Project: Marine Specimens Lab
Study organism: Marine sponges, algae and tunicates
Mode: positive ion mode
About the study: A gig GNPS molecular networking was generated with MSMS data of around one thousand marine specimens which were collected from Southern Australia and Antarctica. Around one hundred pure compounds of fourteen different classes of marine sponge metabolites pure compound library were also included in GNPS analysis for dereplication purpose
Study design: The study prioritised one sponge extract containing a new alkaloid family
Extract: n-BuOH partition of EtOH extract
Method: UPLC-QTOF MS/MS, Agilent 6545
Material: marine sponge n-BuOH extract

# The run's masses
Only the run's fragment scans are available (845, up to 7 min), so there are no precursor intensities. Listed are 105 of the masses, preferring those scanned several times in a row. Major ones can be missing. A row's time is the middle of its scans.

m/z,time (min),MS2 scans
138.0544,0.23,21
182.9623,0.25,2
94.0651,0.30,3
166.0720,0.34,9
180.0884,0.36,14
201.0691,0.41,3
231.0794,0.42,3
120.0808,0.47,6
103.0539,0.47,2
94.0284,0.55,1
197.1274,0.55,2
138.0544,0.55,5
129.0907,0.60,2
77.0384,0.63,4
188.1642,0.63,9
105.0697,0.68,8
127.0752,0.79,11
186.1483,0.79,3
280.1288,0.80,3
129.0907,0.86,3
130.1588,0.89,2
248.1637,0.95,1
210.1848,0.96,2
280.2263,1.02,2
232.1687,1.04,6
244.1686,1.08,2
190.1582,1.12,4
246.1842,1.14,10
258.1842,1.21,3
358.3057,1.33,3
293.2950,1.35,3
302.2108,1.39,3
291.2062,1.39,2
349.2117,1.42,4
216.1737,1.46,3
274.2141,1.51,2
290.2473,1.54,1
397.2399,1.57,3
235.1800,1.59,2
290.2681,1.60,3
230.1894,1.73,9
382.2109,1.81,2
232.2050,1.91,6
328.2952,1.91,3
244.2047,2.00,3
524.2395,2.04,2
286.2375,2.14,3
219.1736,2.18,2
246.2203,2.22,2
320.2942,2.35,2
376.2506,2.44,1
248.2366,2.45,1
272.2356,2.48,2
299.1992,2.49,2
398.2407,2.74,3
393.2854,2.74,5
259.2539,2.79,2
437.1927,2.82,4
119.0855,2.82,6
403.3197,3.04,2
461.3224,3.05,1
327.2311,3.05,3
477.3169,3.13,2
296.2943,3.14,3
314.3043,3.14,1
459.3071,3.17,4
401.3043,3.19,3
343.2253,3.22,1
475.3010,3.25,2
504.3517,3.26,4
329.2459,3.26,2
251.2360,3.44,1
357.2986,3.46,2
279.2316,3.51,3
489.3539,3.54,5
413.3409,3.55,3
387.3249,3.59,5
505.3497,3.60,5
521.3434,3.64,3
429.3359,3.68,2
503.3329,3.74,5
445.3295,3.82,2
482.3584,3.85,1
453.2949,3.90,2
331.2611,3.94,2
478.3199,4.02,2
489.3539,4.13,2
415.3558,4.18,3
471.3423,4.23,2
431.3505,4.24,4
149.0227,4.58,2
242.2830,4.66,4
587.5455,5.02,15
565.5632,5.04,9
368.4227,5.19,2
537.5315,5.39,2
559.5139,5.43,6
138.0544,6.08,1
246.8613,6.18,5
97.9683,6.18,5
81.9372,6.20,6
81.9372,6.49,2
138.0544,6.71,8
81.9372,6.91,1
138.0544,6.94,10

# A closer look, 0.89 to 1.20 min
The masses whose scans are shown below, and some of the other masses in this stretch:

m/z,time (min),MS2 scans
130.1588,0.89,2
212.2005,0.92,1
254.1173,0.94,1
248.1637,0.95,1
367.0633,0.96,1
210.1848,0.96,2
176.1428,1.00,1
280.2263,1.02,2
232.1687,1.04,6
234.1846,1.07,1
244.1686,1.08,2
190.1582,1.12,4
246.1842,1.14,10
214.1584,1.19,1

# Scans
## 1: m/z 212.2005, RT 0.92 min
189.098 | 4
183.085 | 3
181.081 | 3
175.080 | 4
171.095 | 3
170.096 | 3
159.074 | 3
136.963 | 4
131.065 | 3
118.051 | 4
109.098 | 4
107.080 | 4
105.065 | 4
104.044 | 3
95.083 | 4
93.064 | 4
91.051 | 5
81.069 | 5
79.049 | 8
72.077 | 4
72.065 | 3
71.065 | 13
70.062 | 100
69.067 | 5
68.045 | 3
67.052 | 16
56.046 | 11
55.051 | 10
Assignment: Ion formula probably C13H26NO+. Some main peaks are unassigned, so the spectrum may be mixed.

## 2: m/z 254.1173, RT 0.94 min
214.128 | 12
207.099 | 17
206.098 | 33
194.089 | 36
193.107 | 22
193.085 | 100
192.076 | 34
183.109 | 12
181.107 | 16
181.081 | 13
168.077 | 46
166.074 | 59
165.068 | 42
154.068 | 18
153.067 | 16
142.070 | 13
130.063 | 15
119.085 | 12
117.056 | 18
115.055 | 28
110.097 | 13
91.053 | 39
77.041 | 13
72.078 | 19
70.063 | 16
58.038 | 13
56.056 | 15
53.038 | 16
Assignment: Likely formula C16H15NO2 ([M+H]+, ion C16H16NO2+). Some main peaks are unassigned, so the spectrum may be mixed.

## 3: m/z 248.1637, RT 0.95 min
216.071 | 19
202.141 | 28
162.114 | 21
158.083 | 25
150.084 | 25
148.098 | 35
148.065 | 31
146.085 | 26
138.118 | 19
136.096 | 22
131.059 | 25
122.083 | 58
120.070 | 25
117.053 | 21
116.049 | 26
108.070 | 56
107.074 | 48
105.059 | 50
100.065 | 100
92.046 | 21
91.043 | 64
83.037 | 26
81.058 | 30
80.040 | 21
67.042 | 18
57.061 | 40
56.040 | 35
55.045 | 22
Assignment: Ion formula probably C15H22NO2+. Some main peaks are unassigned, so the spectrum may be mixed.

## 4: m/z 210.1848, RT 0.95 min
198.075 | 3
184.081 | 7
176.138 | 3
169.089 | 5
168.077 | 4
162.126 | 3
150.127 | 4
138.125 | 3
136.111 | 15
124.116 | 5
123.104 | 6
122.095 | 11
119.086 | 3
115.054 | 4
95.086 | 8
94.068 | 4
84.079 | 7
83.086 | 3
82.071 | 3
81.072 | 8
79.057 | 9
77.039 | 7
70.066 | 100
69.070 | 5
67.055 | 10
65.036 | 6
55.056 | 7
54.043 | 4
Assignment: Likely formula C13H23NO ([M+H]+, ion C13H24NO+).
Peaks: m/z 67.055 C5H7+; m/z 69.070 C5H9+; m/z 70.066 C4H8N+; m/z 77.039 C6H5+; m/z 95.086 C7H11+; m/z 136.111 C9H14N+; m/z 150.127 C10H16N+

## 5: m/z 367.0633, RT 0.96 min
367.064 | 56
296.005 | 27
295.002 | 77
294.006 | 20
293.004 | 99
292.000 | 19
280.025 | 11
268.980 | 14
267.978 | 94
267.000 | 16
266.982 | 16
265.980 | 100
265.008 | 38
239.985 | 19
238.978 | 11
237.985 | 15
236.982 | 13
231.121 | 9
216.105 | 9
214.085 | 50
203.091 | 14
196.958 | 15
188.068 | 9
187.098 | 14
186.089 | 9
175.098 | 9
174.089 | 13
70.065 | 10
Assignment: Small ions: 70.065 C4H8N+. Tentative formulas, best first: C13H17N2NaO7P+ 0.09.

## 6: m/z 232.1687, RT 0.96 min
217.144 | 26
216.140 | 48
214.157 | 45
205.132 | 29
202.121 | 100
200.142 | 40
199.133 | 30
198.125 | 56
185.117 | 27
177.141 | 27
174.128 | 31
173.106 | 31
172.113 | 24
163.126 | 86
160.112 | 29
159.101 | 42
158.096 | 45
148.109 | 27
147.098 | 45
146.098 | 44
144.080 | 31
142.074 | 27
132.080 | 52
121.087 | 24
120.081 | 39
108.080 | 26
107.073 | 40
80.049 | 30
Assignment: Likely formula C13H23NO ([M+Na]+, ion C13H23NNaO+). Another ion of the same compound would help confirm this.
Peaks: m/z 80.049 C5H6N+; m/z 120.081 C8H10N+; m/z 148.109 C8H15NNa+; m/z 200.142 C12H19NNa+; m/z 202.121 C11H17NNaO+; m/z 214.157 C13H21NNa+

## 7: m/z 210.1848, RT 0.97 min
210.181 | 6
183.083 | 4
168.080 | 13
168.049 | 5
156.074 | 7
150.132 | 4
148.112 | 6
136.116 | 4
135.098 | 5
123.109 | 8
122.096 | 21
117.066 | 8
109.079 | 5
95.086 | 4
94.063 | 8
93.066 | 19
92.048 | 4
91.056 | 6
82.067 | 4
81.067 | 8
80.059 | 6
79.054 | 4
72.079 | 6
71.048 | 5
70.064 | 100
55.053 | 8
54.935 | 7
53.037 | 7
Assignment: Likely formula C13H23NO ([M+H]+, ion C13H24NO+).
Peaks: m/z 55.053 C4H7+; m/z 70.064 C4H8N+; m/z 71.048 C4H7O+; m/z 79.054 C6H7+; m/z 95.086 C7H11+; m/z 122.096 C8H12N+; m/z 148.112 C10H14N+

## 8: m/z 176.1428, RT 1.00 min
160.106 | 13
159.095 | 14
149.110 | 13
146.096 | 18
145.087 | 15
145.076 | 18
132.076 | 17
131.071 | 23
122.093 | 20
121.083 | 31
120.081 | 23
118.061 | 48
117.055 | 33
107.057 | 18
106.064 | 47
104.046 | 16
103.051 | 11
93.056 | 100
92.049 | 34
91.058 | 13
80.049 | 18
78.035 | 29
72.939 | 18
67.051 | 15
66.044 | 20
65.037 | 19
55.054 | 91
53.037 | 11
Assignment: Ion formula probably C12H18N+.

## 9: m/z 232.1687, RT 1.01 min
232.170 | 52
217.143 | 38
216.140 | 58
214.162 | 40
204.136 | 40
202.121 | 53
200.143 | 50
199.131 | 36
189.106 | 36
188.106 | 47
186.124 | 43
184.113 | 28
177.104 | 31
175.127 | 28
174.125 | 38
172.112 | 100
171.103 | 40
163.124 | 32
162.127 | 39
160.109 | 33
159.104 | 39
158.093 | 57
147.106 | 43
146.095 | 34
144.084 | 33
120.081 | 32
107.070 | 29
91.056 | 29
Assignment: Composition C15H22NO+; not identified further. Some main peaks are unassigned, so the spectrum may be mixed.

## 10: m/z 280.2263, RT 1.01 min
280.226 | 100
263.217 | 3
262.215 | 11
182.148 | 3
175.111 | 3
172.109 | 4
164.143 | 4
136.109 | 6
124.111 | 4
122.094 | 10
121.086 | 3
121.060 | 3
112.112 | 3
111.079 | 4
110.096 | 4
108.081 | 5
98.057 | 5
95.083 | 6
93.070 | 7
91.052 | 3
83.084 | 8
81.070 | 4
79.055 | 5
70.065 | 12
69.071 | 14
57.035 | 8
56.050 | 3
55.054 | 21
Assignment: Ion formula probably C17H30NO2+.
Peaks: m/z 55.054 C4H7+; m/z 56.050 C3H6N+; m/z 69.071 C5H9+; m/z 70.065 C4H8N+; m/z 79.055 C6H7+; m/z 81.070 C6H9+; m/z 83.084 C6H11+; m/z 93.070 C7H9+; m/z 108.081 C7H10N+; m/z 110.096 C7H12N+; m/z 111.079 C7H11O+; m/z 112.112 C7H14N+; m/z 124.111 C8H14N+; m/z 164.143 C11H18N+; m/z 262.215 C17H28NO+; m/z 280.226 C17H30NO2+ precursor

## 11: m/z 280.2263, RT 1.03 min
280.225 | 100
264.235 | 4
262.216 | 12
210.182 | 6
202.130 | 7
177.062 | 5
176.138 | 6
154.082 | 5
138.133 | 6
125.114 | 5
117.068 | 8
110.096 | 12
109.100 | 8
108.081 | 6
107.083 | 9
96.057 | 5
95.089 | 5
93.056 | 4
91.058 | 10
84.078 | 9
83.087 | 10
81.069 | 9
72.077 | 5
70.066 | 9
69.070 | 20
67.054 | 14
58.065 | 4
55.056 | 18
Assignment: Ion formula probably C17H30NO2+.

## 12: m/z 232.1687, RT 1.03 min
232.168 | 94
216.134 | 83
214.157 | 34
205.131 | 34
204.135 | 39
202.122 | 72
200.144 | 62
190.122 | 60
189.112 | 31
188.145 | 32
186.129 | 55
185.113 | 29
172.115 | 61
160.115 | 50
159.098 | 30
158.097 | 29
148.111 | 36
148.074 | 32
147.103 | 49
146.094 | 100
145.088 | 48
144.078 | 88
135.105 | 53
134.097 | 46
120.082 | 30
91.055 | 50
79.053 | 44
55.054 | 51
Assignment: Ion formula probably C15H22NO+.

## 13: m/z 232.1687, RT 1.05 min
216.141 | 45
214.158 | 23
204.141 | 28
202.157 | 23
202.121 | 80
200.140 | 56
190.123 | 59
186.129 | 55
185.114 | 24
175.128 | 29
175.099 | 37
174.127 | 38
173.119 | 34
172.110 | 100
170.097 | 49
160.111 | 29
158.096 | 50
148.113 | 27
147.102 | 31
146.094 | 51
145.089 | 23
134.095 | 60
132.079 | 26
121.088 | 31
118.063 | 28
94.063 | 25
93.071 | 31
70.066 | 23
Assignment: Likely formula C15H21NO ([M+H]+, ion C15H22NO+).
Peaks: m/z 70.066 C4H8N+; m/z 93.071 C7H9+; m/z 132.079 C9H10N+; m/z 134.095 C9H12N+; m/z 148.113 C10H14N+; m/z 158.096 C11H12N+; m/z 160.111 C11H14N+; m/z 170.097 C12H12N+; m/z 174.127 C12H16N+; m/z 186.129 C13H16N+; m/z 190.123 C12H16NO+; m/z 202.121 C13H16NO+; m/z 214.158 C15H20N+

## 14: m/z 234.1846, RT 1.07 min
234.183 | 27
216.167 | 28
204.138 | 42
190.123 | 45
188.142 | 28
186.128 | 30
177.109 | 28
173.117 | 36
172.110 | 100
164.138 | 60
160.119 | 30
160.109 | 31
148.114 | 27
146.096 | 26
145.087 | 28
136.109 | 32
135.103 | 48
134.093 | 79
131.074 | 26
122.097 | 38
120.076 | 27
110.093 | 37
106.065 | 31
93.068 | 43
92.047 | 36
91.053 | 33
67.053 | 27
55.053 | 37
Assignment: Likely formula C15H23NO ([M+H]+, ion C15H24NO+). Some main peaks are unassigned, so the spectrum may be mixed.

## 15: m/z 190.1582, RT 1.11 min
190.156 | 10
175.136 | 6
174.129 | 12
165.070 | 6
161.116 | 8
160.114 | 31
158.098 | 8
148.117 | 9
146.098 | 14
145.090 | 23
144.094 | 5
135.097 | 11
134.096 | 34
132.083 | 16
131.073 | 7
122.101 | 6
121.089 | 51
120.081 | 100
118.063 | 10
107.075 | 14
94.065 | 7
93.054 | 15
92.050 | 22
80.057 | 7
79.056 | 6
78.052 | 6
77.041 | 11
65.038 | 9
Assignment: Likely formula C13H19N ([M+H]+, ion C13H20N+). This scan alone may not settle the call.
Peaks: m/z 65.038 C5H5+; m/z 92.050 C6H6N+; m/z 94.065 C6H8N+; m/z 120.081 C8H10N+; m/z 134.096 C9H12N+; m/z 174.129 C12H16N+

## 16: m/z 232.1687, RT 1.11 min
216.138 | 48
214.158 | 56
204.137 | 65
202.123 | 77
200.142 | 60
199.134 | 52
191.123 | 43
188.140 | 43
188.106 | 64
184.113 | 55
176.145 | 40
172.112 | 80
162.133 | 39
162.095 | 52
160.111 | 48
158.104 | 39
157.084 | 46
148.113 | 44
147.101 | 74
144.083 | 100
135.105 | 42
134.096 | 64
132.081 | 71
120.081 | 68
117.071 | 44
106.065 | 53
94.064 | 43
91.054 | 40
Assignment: Ion formula probably C15H22NO+.
Peaks: m/z 91.054 C7H7+; m/z 94.064 C6H8N+; m/z 106.065 C7H8N+; m/z 117.071 C9H9+; m/z 120.081 C8H10N+; m/z 132.081 C9H10N+; m/z 134.096 C9H12N+; m/z 148.113 C10H14N+; m/z 160.111 C11H14N+; m/z 172.112 C12H14N+; m/z 176.145 C12H18N+; m/z 184.113 C13H14N+; m/z 188.106 C12H14NO+; m/z 200.142 C14H18N+; m/z 202.123 C13H16NO+; m/z 204.137 C13H18NO+; m/z 214.158 C15H20N+; m/z 216.138 C14H18NO+

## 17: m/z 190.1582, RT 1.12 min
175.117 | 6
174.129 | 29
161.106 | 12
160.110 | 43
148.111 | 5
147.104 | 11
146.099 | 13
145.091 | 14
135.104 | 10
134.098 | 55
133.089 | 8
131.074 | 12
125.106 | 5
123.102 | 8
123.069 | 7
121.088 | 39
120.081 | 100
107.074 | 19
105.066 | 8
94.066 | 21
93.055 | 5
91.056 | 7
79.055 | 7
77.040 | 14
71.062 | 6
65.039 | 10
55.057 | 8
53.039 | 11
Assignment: Composition C13H20N+; not identified further.
Peaks: m/z 53.039 C4H5+; m/z 65.039 C5H5+; m/z 77.040 C6H5+; m/z 79.055 C6H7+; m/z 94.066 C6H8N+; m/z 120.081 C8H10N+; m/z 148.111 C10H14N+

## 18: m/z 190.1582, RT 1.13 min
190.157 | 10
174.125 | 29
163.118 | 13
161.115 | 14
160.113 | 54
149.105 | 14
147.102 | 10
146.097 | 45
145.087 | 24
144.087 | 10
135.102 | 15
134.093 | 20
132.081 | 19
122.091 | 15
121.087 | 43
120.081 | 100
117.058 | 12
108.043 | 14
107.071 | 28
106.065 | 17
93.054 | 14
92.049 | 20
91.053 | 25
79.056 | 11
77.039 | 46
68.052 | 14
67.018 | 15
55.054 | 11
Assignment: Composition C13H20N+; not identified further.
Peaks: m/z 55.054 C4H7+; m/z 77.039 C6H5+; m/z 79.056 C6H7+; m/z 91.053 C7H7+; m/z 92.049 C6H6N+; m/z 106.065 C7H8N+; m/z 120.081 C8H10N+; m/z 132.081 C9H10N+; m/z 146.097 C10H12N+; m/z 160.113 C11H14N+; m/z 190.157 C13H20N+ precursor

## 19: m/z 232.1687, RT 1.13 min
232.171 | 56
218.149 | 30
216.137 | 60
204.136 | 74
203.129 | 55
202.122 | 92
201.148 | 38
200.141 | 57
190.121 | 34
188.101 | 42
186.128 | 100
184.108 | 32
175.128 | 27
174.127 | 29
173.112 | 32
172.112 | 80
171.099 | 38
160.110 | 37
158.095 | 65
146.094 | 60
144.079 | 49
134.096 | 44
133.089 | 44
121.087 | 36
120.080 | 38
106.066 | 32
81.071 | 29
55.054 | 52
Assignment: Likely formula C15H21NO ([M+H]+, ion C15H22NO+).
Peaks: m/z 55.054 C4H7+; m/z 106.066 C7H8N+; m/z 120.080 C8H10N+; m/z 134.096 C9H12N+; m/z 144.079 C10H10N+; m/z 158.095 C11H12N+; m/z 160.110 C11H14N+; m/z 172.112 C12H14N+; m/z 174.127 C12H16N+; m/z 186.128 C13H16N+; m/z 190.121 C12H16NO+; m/z 202.122 C13H16NO+; m/z 204.136 C13H18NO+; m/z 216.137 C14H18NO+; m/z 232.171 C15H22NO+ precursor

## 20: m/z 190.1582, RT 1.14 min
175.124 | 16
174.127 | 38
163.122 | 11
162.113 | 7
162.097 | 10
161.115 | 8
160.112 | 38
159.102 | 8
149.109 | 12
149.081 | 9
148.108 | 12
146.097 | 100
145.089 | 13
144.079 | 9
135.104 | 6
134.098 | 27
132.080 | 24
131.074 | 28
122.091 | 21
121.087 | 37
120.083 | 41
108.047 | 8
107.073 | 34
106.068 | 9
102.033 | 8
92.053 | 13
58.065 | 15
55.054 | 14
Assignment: Likely formula C13H19N ([M+H]+, ion C13H20N+).
Peaks: m/z 55.054 C4H7+; m/z 58.065 C3H8N+; m/z 132.080 C9H10N+; m/z 146.097 C10H12N+; m/z 160.112 C11H14N+; m/z 174.127 C12H16N+

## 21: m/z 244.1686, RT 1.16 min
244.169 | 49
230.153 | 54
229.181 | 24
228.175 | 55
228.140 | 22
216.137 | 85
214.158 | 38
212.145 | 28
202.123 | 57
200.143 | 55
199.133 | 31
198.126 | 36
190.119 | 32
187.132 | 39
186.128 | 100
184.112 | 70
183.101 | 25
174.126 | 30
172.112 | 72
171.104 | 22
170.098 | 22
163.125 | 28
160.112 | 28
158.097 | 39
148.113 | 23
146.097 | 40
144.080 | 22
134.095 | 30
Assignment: Ion formula probably C16H22NO+.
Peaks: m/z 144.080 C10H10N+; m/z 146.097 C10H12N+; m/z 148.113 C10H14N+; m/z 158.097 C11H12N+; m/z 160.112 C11H14N+; m/z 170.098 C12H12N+; m/z 172.112 C12H14N+; m/z 174.126 C12H16N+; m/z 184.112 C13H14N+; m/z 186.128 C13H16N+; m/z 198.126 C14H16N+; m/z 200.143 C14H18N+; m/z 202.123 C13H16NO+; m/z 212.145 C15H18N+; m/z 214.158 C15H20N+; m/z 216.137 C14H18NO+; m/z 228.140 C15H18NO+; m/z 230.153 C15H20NO+; m/z 244.169 C16H22NO+ precursor

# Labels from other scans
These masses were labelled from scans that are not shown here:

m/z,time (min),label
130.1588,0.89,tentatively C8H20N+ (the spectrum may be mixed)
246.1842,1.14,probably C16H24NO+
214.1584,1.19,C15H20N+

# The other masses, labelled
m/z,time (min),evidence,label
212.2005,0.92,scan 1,tentatively C13H26NO+ (the spectrum may be mixed)
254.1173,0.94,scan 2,probably C16H15NO2 [M+H]+ (the spectrum may be mixed)
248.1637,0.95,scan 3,tentatively C15H22NO2+ (the spectrum may be mixed)
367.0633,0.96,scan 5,unknown
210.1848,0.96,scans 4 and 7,probably C13H23NO [M+H]+
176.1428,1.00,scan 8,tentatively C12H18N+
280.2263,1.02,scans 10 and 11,tentatively C17H30NO2+
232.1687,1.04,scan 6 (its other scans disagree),probably C13H23NO [M+Na]+
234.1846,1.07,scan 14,probably C15H23NO [M+H]+ (the spectrum may be mixed)
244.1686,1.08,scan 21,tentatively C16H22NO+
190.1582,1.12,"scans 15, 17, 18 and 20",probably C13H19N [M+H]+